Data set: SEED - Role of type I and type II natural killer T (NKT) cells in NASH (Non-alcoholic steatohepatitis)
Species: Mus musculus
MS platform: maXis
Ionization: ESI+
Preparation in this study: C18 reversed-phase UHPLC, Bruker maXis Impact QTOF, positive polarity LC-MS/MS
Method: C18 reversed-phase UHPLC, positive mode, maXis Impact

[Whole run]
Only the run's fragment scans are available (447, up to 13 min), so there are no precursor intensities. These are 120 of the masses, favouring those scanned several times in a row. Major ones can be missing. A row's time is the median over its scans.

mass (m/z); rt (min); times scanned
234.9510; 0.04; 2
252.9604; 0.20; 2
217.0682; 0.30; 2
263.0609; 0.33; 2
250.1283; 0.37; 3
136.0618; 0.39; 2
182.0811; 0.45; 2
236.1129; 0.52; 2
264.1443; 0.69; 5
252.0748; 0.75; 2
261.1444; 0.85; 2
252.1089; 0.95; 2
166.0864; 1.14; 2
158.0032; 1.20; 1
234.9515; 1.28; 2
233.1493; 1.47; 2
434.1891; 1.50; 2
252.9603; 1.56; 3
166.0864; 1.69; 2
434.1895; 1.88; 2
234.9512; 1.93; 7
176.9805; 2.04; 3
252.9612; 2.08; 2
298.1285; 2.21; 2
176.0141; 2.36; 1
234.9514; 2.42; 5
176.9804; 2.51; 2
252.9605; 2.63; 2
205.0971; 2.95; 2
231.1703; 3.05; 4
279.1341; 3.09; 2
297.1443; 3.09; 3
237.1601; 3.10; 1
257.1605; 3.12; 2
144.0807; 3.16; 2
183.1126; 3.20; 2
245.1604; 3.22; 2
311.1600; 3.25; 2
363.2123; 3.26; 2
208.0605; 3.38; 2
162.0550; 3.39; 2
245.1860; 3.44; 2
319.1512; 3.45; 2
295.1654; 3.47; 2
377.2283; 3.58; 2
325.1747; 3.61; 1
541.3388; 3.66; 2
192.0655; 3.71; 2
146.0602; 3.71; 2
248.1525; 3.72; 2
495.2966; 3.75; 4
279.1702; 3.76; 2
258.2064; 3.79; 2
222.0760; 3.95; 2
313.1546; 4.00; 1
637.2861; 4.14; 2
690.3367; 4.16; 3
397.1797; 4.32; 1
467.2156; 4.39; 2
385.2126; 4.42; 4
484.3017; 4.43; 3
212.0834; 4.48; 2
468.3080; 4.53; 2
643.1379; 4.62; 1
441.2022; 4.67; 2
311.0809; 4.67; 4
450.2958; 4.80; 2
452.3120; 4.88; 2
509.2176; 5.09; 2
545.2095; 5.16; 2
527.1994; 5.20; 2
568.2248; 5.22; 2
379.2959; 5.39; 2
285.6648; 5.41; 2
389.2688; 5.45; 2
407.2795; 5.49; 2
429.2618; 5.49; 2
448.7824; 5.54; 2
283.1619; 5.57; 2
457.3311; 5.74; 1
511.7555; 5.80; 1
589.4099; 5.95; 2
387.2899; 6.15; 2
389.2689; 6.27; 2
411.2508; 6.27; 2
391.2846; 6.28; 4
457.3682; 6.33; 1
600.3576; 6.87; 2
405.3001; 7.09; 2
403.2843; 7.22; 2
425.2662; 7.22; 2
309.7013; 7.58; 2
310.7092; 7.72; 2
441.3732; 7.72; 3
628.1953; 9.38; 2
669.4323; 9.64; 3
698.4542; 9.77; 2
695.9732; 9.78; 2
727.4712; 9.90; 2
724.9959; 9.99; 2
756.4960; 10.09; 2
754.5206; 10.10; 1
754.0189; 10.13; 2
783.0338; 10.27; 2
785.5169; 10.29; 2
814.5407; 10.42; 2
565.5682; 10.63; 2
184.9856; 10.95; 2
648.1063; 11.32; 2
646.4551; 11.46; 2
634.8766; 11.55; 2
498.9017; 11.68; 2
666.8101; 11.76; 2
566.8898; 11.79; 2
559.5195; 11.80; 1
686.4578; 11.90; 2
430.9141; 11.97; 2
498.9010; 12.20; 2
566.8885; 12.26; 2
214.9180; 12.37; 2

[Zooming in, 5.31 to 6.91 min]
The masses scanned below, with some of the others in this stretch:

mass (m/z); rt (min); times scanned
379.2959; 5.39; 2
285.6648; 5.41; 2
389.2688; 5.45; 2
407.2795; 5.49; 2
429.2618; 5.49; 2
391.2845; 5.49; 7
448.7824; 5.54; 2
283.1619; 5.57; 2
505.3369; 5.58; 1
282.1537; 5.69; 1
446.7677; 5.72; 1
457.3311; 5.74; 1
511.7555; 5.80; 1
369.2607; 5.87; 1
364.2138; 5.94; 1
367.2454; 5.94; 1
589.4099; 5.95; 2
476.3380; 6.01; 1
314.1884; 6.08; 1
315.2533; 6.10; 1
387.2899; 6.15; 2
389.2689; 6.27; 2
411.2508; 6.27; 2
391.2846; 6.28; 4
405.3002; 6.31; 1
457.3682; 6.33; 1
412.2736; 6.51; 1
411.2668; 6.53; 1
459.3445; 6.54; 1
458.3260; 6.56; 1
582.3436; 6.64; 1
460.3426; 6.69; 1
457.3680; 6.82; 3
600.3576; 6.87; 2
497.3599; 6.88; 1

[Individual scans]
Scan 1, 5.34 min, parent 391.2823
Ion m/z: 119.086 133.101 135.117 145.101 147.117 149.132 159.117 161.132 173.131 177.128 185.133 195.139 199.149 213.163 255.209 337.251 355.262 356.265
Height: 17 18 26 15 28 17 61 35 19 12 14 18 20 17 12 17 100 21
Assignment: Likely formula C24H38O4 ([M+H]+, ion C24H39O4+). Confidence 0.81. Likely class: Steroids and steroid derivatives.
Peak assignments: 119.086: C9H11+ | 133.101: C10H13+ | 135.117: C10H15+ | 145.101: C11H13+ | 147.117: C11H15+ | 149.132: C11H17+ | 159.117: C12H15+ | 161.132: C12H17+ | 177.128: C12H17O+ | 185.133: C14H17+ | 195.139: C12H19O2+ loss of C12H20O2 | 199.149: C15H19+ loss of C9H20O4 | 213.163: C16H21+ loss of C8H18O4
Ranked candidates: CC(CCC(=O)O)C1CCC2C3CC(=O)C4CC(O)CCC4(C)C3CCC12C as [M+H]+: 16% | 3beta,7beta-Dihydroxychol-5-en-24-oic Acid, CC(CCC(=O)O)C1CCC2C3C(O)C=C4CC(O)CCC4(C)C3CCC12C as [M+H]+: 6% | Muricholic acid, CC(CCC(=O)O)C1CCC2C3C(O)C(O)C4CC(O)CCC4(C)C3CCC12C as [M+H-H2O]+: 4% | 12alpha-hydroxy-3-oxo-5beta-cholan-24-oate, CC(CCC(=O)O)C1CCC2C3CCC4CC(=O)CCC4(C)C3CC(O)C12C as [M+H]+: 4% | something else: 70%

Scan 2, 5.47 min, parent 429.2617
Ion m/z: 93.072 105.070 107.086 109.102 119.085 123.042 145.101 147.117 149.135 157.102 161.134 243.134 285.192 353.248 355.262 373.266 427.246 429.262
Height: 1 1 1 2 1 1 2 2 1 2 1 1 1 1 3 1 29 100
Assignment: Likely formula C24H38O5 ([M+Na]+, ion C24H38NaO5+).

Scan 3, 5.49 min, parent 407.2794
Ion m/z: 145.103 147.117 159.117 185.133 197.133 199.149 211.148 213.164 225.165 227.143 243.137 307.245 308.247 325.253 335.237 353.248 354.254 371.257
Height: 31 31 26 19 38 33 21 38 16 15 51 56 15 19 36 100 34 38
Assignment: Appears at about the same time as scan 2, and together they fit one molecule, C24H38O5, as [M+Na]+ there and [M+H]+ here. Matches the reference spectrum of 3-alpha-7-beta-12-keto. Formula C24H38O5, ion [M+H]+, structure CC(CCC(=O)O)C1CCC2C3C(O)CC4CC(O)CCC4(C)C3CC(=O)C12C. Class: Lipids and lipid-like molecules / Steroids and steroid derivatives.
Peak assignments: 147.117: C11H15+ | 159.117: C12H15+ | 185.133: C14H17+ | 197.133: C15H17+ | 199.149: C15H19+ | 211.148: C16H19+ | 213.164: C16H21+ loss of C8H18O5 | 325.253: C23H33O+ | 335.237: C24H31O+ | 353.248: C24H33O2+ loss of 3 H2O

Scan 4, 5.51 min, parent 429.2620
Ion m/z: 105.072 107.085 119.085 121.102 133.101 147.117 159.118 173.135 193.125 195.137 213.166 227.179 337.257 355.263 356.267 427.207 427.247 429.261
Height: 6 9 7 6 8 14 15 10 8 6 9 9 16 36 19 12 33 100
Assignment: Elutes with scan 3, and the two masses fit one molecule, C24H38O5, as [M+H]+ there and [M+Na]+ here. The ion is then C24H38NaO5+.

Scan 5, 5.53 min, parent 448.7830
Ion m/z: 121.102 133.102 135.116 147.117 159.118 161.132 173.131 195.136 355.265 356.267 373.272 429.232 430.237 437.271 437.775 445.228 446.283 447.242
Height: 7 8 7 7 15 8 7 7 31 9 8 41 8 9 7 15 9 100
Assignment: Fragments with one fitting formula: 147.117 C11H15+, 133.102 C10H13+, 121.102 C9H13+.

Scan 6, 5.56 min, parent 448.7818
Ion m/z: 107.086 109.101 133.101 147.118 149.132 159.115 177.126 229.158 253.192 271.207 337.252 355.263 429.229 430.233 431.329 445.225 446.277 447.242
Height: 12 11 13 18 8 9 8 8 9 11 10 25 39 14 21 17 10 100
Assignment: Fragments with one fitting formula: 133.101 C10H13+, 109.101 C8H13+.

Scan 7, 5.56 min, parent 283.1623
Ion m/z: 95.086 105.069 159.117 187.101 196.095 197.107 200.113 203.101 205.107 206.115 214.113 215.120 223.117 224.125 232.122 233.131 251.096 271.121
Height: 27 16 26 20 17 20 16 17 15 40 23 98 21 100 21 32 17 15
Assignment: No confident match or formula.

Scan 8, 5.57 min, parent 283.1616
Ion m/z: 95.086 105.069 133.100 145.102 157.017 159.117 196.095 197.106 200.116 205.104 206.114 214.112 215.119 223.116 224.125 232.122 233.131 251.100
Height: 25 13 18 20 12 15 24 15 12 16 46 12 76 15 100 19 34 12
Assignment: Fragments with one fitting formula: 95.086 C7H11+.

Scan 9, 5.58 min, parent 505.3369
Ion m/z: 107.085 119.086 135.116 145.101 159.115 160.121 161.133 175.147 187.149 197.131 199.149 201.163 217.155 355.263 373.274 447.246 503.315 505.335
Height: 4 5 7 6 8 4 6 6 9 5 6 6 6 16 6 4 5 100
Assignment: Fragments with one fitting formula: 161.133 C12H17+, 145.101 C11H13+, 107.085 C8H11+.

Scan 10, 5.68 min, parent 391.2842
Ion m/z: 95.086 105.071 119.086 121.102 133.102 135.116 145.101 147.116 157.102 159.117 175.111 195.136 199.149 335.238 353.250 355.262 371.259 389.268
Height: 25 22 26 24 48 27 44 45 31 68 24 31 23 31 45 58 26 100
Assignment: Likely formula C24H38O4 ([M+H]+, ion C24H39O4+). Confidence 0.75. Likely class: Steroids and steroid derivatives.
Peak assignments: 95.086: C7H11+ | 105.071: C8H9+ | 119.086: C9H11+ | 121.102: C9H13+ | 133.102: C10H13+ | 135.116: C10H15+ | 145.101: C11H13+ | 147.116: C11H15+ | 157.102: C12H13+ | 159.117: C12H15+ | 199.149: C15H19+ loss of C9H20O4 | 355.262: C24H35O2+ loss of 2 H2O
Ranked candidates for C24H38O4 [M+H]+: CC(CCC(=O)O)C1CCC2C3CC(=O)C4CC(O)CCC4(C)C3CCC12C: 9% | 3beta,7beta-Dihydroxychol-5-en-24-oic Acid, CC(CCC(=O)O)C1CCC2C3C(O)C=C4CC(O)CCC4(C)C3CCC12C: 5% | something else: 86%

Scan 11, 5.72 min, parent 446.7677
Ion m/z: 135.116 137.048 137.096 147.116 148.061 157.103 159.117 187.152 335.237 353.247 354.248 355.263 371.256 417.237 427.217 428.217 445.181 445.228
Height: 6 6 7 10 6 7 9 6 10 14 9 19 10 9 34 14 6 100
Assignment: Fragments with one fitting formula: 159.117 C12H15+, 137.096 C9H13O+.

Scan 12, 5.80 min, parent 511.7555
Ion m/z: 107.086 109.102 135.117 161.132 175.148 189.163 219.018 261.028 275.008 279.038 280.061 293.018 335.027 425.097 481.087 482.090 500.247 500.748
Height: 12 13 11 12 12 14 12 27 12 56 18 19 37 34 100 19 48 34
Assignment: Fragments with one fitting formula: 161.132 C12H17+, 135.117 C10H15+, 109.102 C8H13+, 107.086 C8H11+.

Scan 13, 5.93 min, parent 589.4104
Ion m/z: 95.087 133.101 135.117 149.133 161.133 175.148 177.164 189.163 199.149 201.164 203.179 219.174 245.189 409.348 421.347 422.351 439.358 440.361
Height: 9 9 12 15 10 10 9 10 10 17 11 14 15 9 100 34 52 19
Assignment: Likely formula C35H56O7 ([M+H]+, ion C35H57O7+). Confidence 0.78.
Peak assignments: 95.087: C7H11+ | 133.101: C10H13+ | 135.117: C10H15+ | 149.133: C11H17+ | 161.133: C12H17+ | 175.148: C13H19+ | 177.164: C13H21+ | 189.163: C14H21+ | 199.149: C15H19+ | 201.164: C15H21+ | 203.179: C15H23+ | 219.174: C15H23O+ | 409.348: C29H45O+ loss of C6H12O6 | 421.347: C30H45O+ loss of C5H12O6 | 439.358: C30H47O2+ loss of C5H10O5

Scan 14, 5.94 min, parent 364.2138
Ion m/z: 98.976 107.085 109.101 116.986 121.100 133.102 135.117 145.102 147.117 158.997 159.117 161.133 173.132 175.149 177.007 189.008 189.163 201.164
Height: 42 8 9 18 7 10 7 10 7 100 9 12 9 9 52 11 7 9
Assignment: Fragments with one fitting formula: 161.133 C12H17+, 159.117 C12H15+, 147.117 C11H15+, 145.102 C11H13+, 135.117 C10H15+, 133.102 C10H13+, 109.101 C8H13+, 107.085 C8H11+.

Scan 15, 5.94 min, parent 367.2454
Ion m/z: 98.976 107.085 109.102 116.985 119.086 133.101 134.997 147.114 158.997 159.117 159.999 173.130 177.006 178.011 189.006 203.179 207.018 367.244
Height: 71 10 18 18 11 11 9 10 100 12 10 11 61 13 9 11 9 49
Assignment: Fragments with one fitting formula: 159.117 C12H15+, 133.101 C10H13+, 119.086 C9H11+, 109.102 C8H13+, 107.085 C8H11+.

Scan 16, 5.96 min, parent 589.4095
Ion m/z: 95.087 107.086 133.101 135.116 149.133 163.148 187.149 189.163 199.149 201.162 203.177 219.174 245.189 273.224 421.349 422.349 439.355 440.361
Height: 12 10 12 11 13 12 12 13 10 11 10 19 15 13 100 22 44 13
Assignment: Likely formula C35H56O7 ([M+H]+, ion C35H57O7+).

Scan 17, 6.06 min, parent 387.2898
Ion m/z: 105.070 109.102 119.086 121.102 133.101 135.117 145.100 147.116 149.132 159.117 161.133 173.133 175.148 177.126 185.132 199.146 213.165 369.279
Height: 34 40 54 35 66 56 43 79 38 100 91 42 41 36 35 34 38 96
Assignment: Likely COC(=O)CCC(C)C1CCC2C3C(O)C(O)C4CC(O)CCC4(C)C3CCC12C or a close isomer (C25H42O5, [M+H-2H2O]+). Confidence 0.84. Likely class: Steroids and steroid derivatives.
Peak assignments: 105.070: C8H9+ | 109.102: C8H13+ | 119.086: C9H11+ | 121.102: C9H13+ | 133.101: C10H13+ | 135.117: C10H15+ | 147.116: C11H15+ | 149.132: C11H17+ | 159.117: C12H15+ | 161.133: C12H17+ | 173.133: C13H17+ | 175.148: C13H19+ | 185.132: C14H17+ | 213.165: C16H21+ loss of C9H18O3 | 369.279: C25H37O2+ loss of H2O
Ranked candidates: COC(=O)CCC(C)C1CCC2C3C(O)C(O)C4CC(O)CCC4(C)C3CCC12C as [M+H-2H2O]+: 23% | COC(=O)CCC(C)C1CCC2C3C(O)CC4(O)CC(O)CCC4(C)C3CCC12C as [M+H-2H2O]+: 8% | COC(=O)CCC(C)C1CCC2C3CC(=O)C4CC(O)CCC4(C)C3CCC12C as [M+H-H2O]+: 4% | something else: 65%

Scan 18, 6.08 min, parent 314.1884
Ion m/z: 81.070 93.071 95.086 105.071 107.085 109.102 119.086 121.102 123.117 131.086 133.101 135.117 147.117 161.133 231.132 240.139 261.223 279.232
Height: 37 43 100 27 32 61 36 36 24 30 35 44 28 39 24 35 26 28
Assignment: Fragments with one fitting formula: 161.133 C12H17+, 147.117 C11H15+, 135.117 C10H15+, 133.101 C10H13+, 131.086 C10H11+, 123.117 C9H15+, 121.102 C9H13+, 119.086 C9H11+, 109.102 C8H13+, 81.070 C6H9+.

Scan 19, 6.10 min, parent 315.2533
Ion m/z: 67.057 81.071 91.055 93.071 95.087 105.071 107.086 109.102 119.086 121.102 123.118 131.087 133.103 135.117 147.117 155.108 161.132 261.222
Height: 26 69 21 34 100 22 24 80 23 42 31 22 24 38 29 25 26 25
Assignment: Likely formula C18H34O4 ([M+H]+, ion C18H35O4+). Confidence 0.89.
Peak assignments: 91.055: C7H7+ | 93.071: C7H9+ | 95.087: C7H11+ | 105.071: C8H9+ | 107.086: C8H11+ | 109.102: C8H13+ | 119.086: C9H11+ | 121.102: C9H13+ | 123.118: C9H15+ loss of C9H20O4 | 135.117: C10H15+ | 147.117: C11H15+ | 161.132: C12H17+ | 261.222: C18H29O+ loss of 3 H2O
Ranked candidates for C18H34O4 [M+H]+: 18-hydroxy-(9,10)-epoxy-octadecanoate, O=C(O)CCCCCCCC1OC1CCCCCCCCO: 11% | something else: 89%

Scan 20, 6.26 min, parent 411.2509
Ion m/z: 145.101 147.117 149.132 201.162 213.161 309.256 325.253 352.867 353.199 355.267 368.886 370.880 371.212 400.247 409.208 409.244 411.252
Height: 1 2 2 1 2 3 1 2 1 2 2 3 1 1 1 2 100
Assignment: The ion is C24H36NaO4+. This scan alone may not settle the call.

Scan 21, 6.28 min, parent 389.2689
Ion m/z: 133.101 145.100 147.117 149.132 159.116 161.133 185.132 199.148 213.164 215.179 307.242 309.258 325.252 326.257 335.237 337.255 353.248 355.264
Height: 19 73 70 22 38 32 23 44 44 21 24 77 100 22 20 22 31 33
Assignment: [M+H]+ of C24H36O4; best candidate, uncertain: 3,12-Diketocholanic acid, CC(CCC(=O)O)C1CCC2C3CCC4CC(=O)CCC4(C)C3CC(=O)C12C. Confidence 0.66. Likely class: Steroids and steroid derivatives.
Peak assignments: 133.101: C10H13+ | 147.117: C11H15+ | 149.132: C11H17+ | 159.116: C12H15+ | 161.133: C12H17+ | 185.132: C14H17+ | 199.148: C15H19+ loss of C9H18O4 | 213.164: C16H21+ loss of C8H16O4 | 215.179: C16H23+ loss of C8H14O4 | 307.242: C23H31+ | 309.258: C23H33+ loss of CH4O4 | 325.252: C23H33O+ loss of CH2O2 + H2O | 335.237: C24H31O+ loss of 3 H2O | 353.248: C24H33O2+ loss of 2 H2O
Ranked candidates for C24H36O4 [M+H]+: 3,12-Diketocholanic acid, CC(CCC(=O)O)C1CCC2C3CCC4CC(=O)CCC4(C)C3CC(=O)C12C: 66% | 7,12-Dioxo-5beta-cholan-24-oic acid, CC(CCC(=O)O)C1CCC2C3C(=O)CC4CCCCC4(C)C3CC(=O)C12C: 3% | something else: 31%

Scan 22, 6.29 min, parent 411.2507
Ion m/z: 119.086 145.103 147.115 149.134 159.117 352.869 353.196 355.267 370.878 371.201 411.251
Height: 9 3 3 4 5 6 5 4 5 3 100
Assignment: Elutes with scan 21, and together they fit one molecule, C24H36O4, as [M+H]+ there and [M+Na]+ here. The ion is then C24H36NaO4+.

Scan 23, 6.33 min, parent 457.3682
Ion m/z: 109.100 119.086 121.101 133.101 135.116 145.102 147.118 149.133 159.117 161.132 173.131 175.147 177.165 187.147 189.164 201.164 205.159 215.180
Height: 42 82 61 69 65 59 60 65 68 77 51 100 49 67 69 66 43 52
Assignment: Likely formula C30H48O3 ([M+H]+, ion C30H49O3+). Confidence 0.74. Likely class: Prenol lipids.
Peak assignments: 109.100: C8H13+ | 119.086: C9H11+ | 121.101: C9H13+ | 133.101: C10H13+ | 135.116: C10H15+ | 145.102: C11H13+ | 147.118: C11H15+ | 149.133: C11H17+ | 159.117: C12H15+ | 161.132: C12H17+ | 175.147: C13H19+ | 189.164: C14H21+ | 201.164: C15H21+ | 205.159: C14H21O+ | 215.180: C16H23+

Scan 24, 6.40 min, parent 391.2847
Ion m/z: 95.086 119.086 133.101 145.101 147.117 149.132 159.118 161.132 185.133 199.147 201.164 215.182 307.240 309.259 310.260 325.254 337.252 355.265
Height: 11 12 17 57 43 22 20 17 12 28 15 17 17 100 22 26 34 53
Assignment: [M+H]+ of C24H38O4; best candidate, uncertain: 12-Ketolithocholic acid, CC(CCC(=O)O)C1CCC2C3CCC4CC(O)CCC4(C)C3CC(=O)C12C. Confidence 0.54. Likely class: Steroids and steroid derivatives.
Peak assignments: 95.086: C7H11+ | 119.086: C9H11+ | 133.101: C10H13+ | 145.101: C11H13+ | 147.117: C11H15+ | 149.132: C11H17+ | 159.118: C12H15+ | 161.132: C12H17+ | 185.133: C14H17+ | 201.164: C15H21+ loss of C9H18O4 | 309.259: C23H33+ | 325.254: C23H33O+ | 337.252: C24H33O+ loss of 3 H2O
Ranked candidates for C24H38O4 [M+H]+: 12-Ketolithocholic acid, CC(CCC(=O)O)C1CCC2C3CCC4CC(O)CCC4(C)C3CC(=O)C12C: 54% | CC(CC(O)C(=O)O)C1CCC2C3CCC4CCCCC4(C)C3CC(=O)C12C: 5% | 7beta-Hydroxy-12-oxo-5beta-cholan-24-oic Acid, CC(CCC(=O)O)C1CCC2C3C(O)CC4CCCCC4(C)C3CC(=O)C12C: 4% | something else: 37%

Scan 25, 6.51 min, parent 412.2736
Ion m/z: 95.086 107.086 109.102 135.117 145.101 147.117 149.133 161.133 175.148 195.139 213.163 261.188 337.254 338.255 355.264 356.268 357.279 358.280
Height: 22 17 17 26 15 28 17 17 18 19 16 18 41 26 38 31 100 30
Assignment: Fragments with one fitting formula: 161.133 C12H17+, 149.133 C11H17+, 147.117 C11H15+, 145.101 C11H13+, 135.117 C10H15+.

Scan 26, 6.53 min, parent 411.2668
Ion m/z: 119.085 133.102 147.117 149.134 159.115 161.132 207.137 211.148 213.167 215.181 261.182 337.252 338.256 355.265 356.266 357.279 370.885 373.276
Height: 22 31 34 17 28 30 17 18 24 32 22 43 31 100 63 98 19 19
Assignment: Fragments with one fitting formula: 161.132 C12H17+, 147.117 C11H15+.

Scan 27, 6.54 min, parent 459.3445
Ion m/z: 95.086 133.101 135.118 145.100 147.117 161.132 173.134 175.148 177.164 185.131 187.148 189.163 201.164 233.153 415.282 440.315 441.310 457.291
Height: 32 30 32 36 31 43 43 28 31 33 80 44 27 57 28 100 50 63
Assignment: Fragments with one fitting formula: 161.132 C12H17+, 147.117 C11H15+, 133.101 C10H13+, 95.086 C7H11+.

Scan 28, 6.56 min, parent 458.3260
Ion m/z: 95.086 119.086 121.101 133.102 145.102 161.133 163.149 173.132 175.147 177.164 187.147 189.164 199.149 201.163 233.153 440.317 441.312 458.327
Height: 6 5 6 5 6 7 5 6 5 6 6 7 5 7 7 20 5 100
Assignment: Best ion formula, uncertain: C28H44NO4+. Confidence 0.79.
Peak assignments: 95.086: C7H11+ | 119.086: C9H11+ | 121.101: C9H13+ | 133.102: C10H13+ | 145.102: C11H13+ | 161.133: C12H17+ | 163.149: C12H19+ | 173.132: C13H17+ | 177.164: C13H21+ | 189.164: C14H21+ | 199.149: C15H19+ | 201.163: C15H21+ | 233.153: C15H21O2+ | 440.317: C28H42NO3+ loss of H2O | 458.327: precursor

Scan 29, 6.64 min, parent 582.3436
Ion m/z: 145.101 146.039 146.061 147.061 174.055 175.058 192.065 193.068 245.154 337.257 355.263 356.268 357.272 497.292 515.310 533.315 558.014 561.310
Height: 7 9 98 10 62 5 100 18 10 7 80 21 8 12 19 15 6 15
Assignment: Likely formula C34H47NO7 ([M+H]+, ion C34H48NO7+). This scan alone may not settle the call. Confidence 0.83.
Peak assignments: 145.101: C11H13+ | 146.061: C9H8NO+ | 174.055: C10H8NO2+ | 192.065: C10H10NO3+ | 245.154: C16H21O2+ | 355.263: C24H35O2+ | 497.292: C33H39NO3+• | 533.315: C33H43NO5+•
Ranked candidates for C34H47NO7 [M+H]+: CC(CCC(=O)O)C1CCC2C3C(O)CC4CC(OC(=O)CC5C(=O)Nc6ccccc65)CCC4(C)C3CC(O)C12C (in silico): 18% | something else: 82%

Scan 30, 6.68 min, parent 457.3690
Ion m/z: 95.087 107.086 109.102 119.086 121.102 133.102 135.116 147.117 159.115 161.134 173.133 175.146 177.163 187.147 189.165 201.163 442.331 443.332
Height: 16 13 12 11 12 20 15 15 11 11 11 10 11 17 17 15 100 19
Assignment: Best ion formula, uncertain: C30H49O3+.

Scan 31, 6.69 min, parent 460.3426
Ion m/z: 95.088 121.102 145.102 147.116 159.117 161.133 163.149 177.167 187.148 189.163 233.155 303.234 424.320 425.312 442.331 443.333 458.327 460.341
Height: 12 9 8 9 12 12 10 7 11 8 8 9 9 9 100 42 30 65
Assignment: Best ion formula, uncertain: C28H46NO4+. Confidence 0.54.
Peak assignments: 121.102: C9H13+ | 145.102: C11H13+ | 147.116: C11H15+ | 159.117: C12H15+ | 161.133: C12H17+ | 163.149: C12H19+ | 187.148: C14H19+ | 189.163: C14H21+ | 233.155: C15H21O2+ | 442.331: C28H44NO3+ loss of H2O | 460.341: precursor

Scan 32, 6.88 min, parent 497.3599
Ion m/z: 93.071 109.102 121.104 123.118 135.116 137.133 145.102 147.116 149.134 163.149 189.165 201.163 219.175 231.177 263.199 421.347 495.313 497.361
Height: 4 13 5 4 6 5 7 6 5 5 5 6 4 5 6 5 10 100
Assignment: Best ion formula, uncertain: C30H50NaO4+. Confidence 0.66.
Peak assignments: 93.071: C7H9+ | 109.102: C8H13+ | 123.118: C9H15+ | 135.116: C10H15+ | 137.133: C10H17+ | 145.102: C11H13+ | 147.116: C11H15+ | 163.149: C12H19+ | 189.165: C14H21+ | 201.163: C15H21+ | 219.175: C15H23O+ | 263.199: C15H28NaO2+ | 421.347: C30H45O+ | 497.361: precursor

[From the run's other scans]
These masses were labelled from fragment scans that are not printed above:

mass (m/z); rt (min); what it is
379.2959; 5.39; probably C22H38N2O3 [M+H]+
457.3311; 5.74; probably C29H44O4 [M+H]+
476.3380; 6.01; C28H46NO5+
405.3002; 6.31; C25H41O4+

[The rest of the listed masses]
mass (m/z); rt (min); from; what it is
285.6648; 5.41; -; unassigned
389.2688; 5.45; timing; probably [M+H-H2O]+ of the molecule that gives 407.2795 (putatively 3-alpha-7-beta-12-keto)
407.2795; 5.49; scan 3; putatively 3-alpha-7-beta-12-keto, C24H38O5 [M+H]+
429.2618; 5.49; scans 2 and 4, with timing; probably [M+Na]+ of the molecule that gives 407.2795 (putatively 3-alpha-7-beta-12-keto)
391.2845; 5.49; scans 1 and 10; probably C24H38O4 [M+H]+
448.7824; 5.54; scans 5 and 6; unassigned
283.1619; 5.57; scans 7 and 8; unassigned
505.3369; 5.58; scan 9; unassigned
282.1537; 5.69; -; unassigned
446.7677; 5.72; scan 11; unassigned
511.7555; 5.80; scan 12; unassigned
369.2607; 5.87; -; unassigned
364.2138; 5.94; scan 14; unassigned
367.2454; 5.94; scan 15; unassigned
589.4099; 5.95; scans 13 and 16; probably C35H56O7 [M+H]+
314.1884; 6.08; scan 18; unassigned
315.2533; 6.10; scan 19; probably C18H34O4 [M+H]+
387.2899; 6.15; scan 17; likely COC(=O)CCC(C)C1CCC2C3C(O)C(O)C4CC(O)CCC4(C)C3CCC12C or an isomer, C25H42O5 [M+H-2H2O]+
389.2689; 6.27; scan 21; tentatively 3,12-Diketocholanic acid, C24H36O4 [M+H]+
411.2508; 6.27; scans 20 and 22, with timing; probably [M+Na]+ of the molecule that gives 389.2689 (tentatively 3,12-Diketocholanic acid)
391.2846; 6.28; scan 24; tentatively 12-Ketolithocholic acid, C24H38O4 [M+H]+
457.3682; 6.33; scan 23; probably C30H48O3 [M+H]+
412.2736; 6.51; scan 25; unassigned
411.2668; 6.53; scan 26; unassigned
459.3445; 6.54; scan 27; unassigned
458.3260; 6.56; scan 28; tentatively C28H44NO4+
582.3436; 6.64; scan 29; probably C34H47NO7 [M+H]+
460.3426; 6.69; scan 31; tentatively C28H46NO4+
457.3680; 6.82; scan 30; tentatively C30H49O3+
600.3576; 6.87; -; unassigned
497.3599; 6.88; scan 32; tentatively C30H50NaO4+

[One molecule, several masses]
- At 5.49 min, 3 masses probably come from one molecule, putatively 3-alpha-7-beta-12-keto (C24H38O5): 407.2795 [M+H]+, 429.2618 [M+Na]+ and 389.2688 [M+H-H2O]+.
- At 6.27 min, 2 masses probably come from one molecule, tentatively 3,12-Diketocholanic acid (C24H36O4): 389.2689 [M+H]+ and 411.2508 [M+Na]+.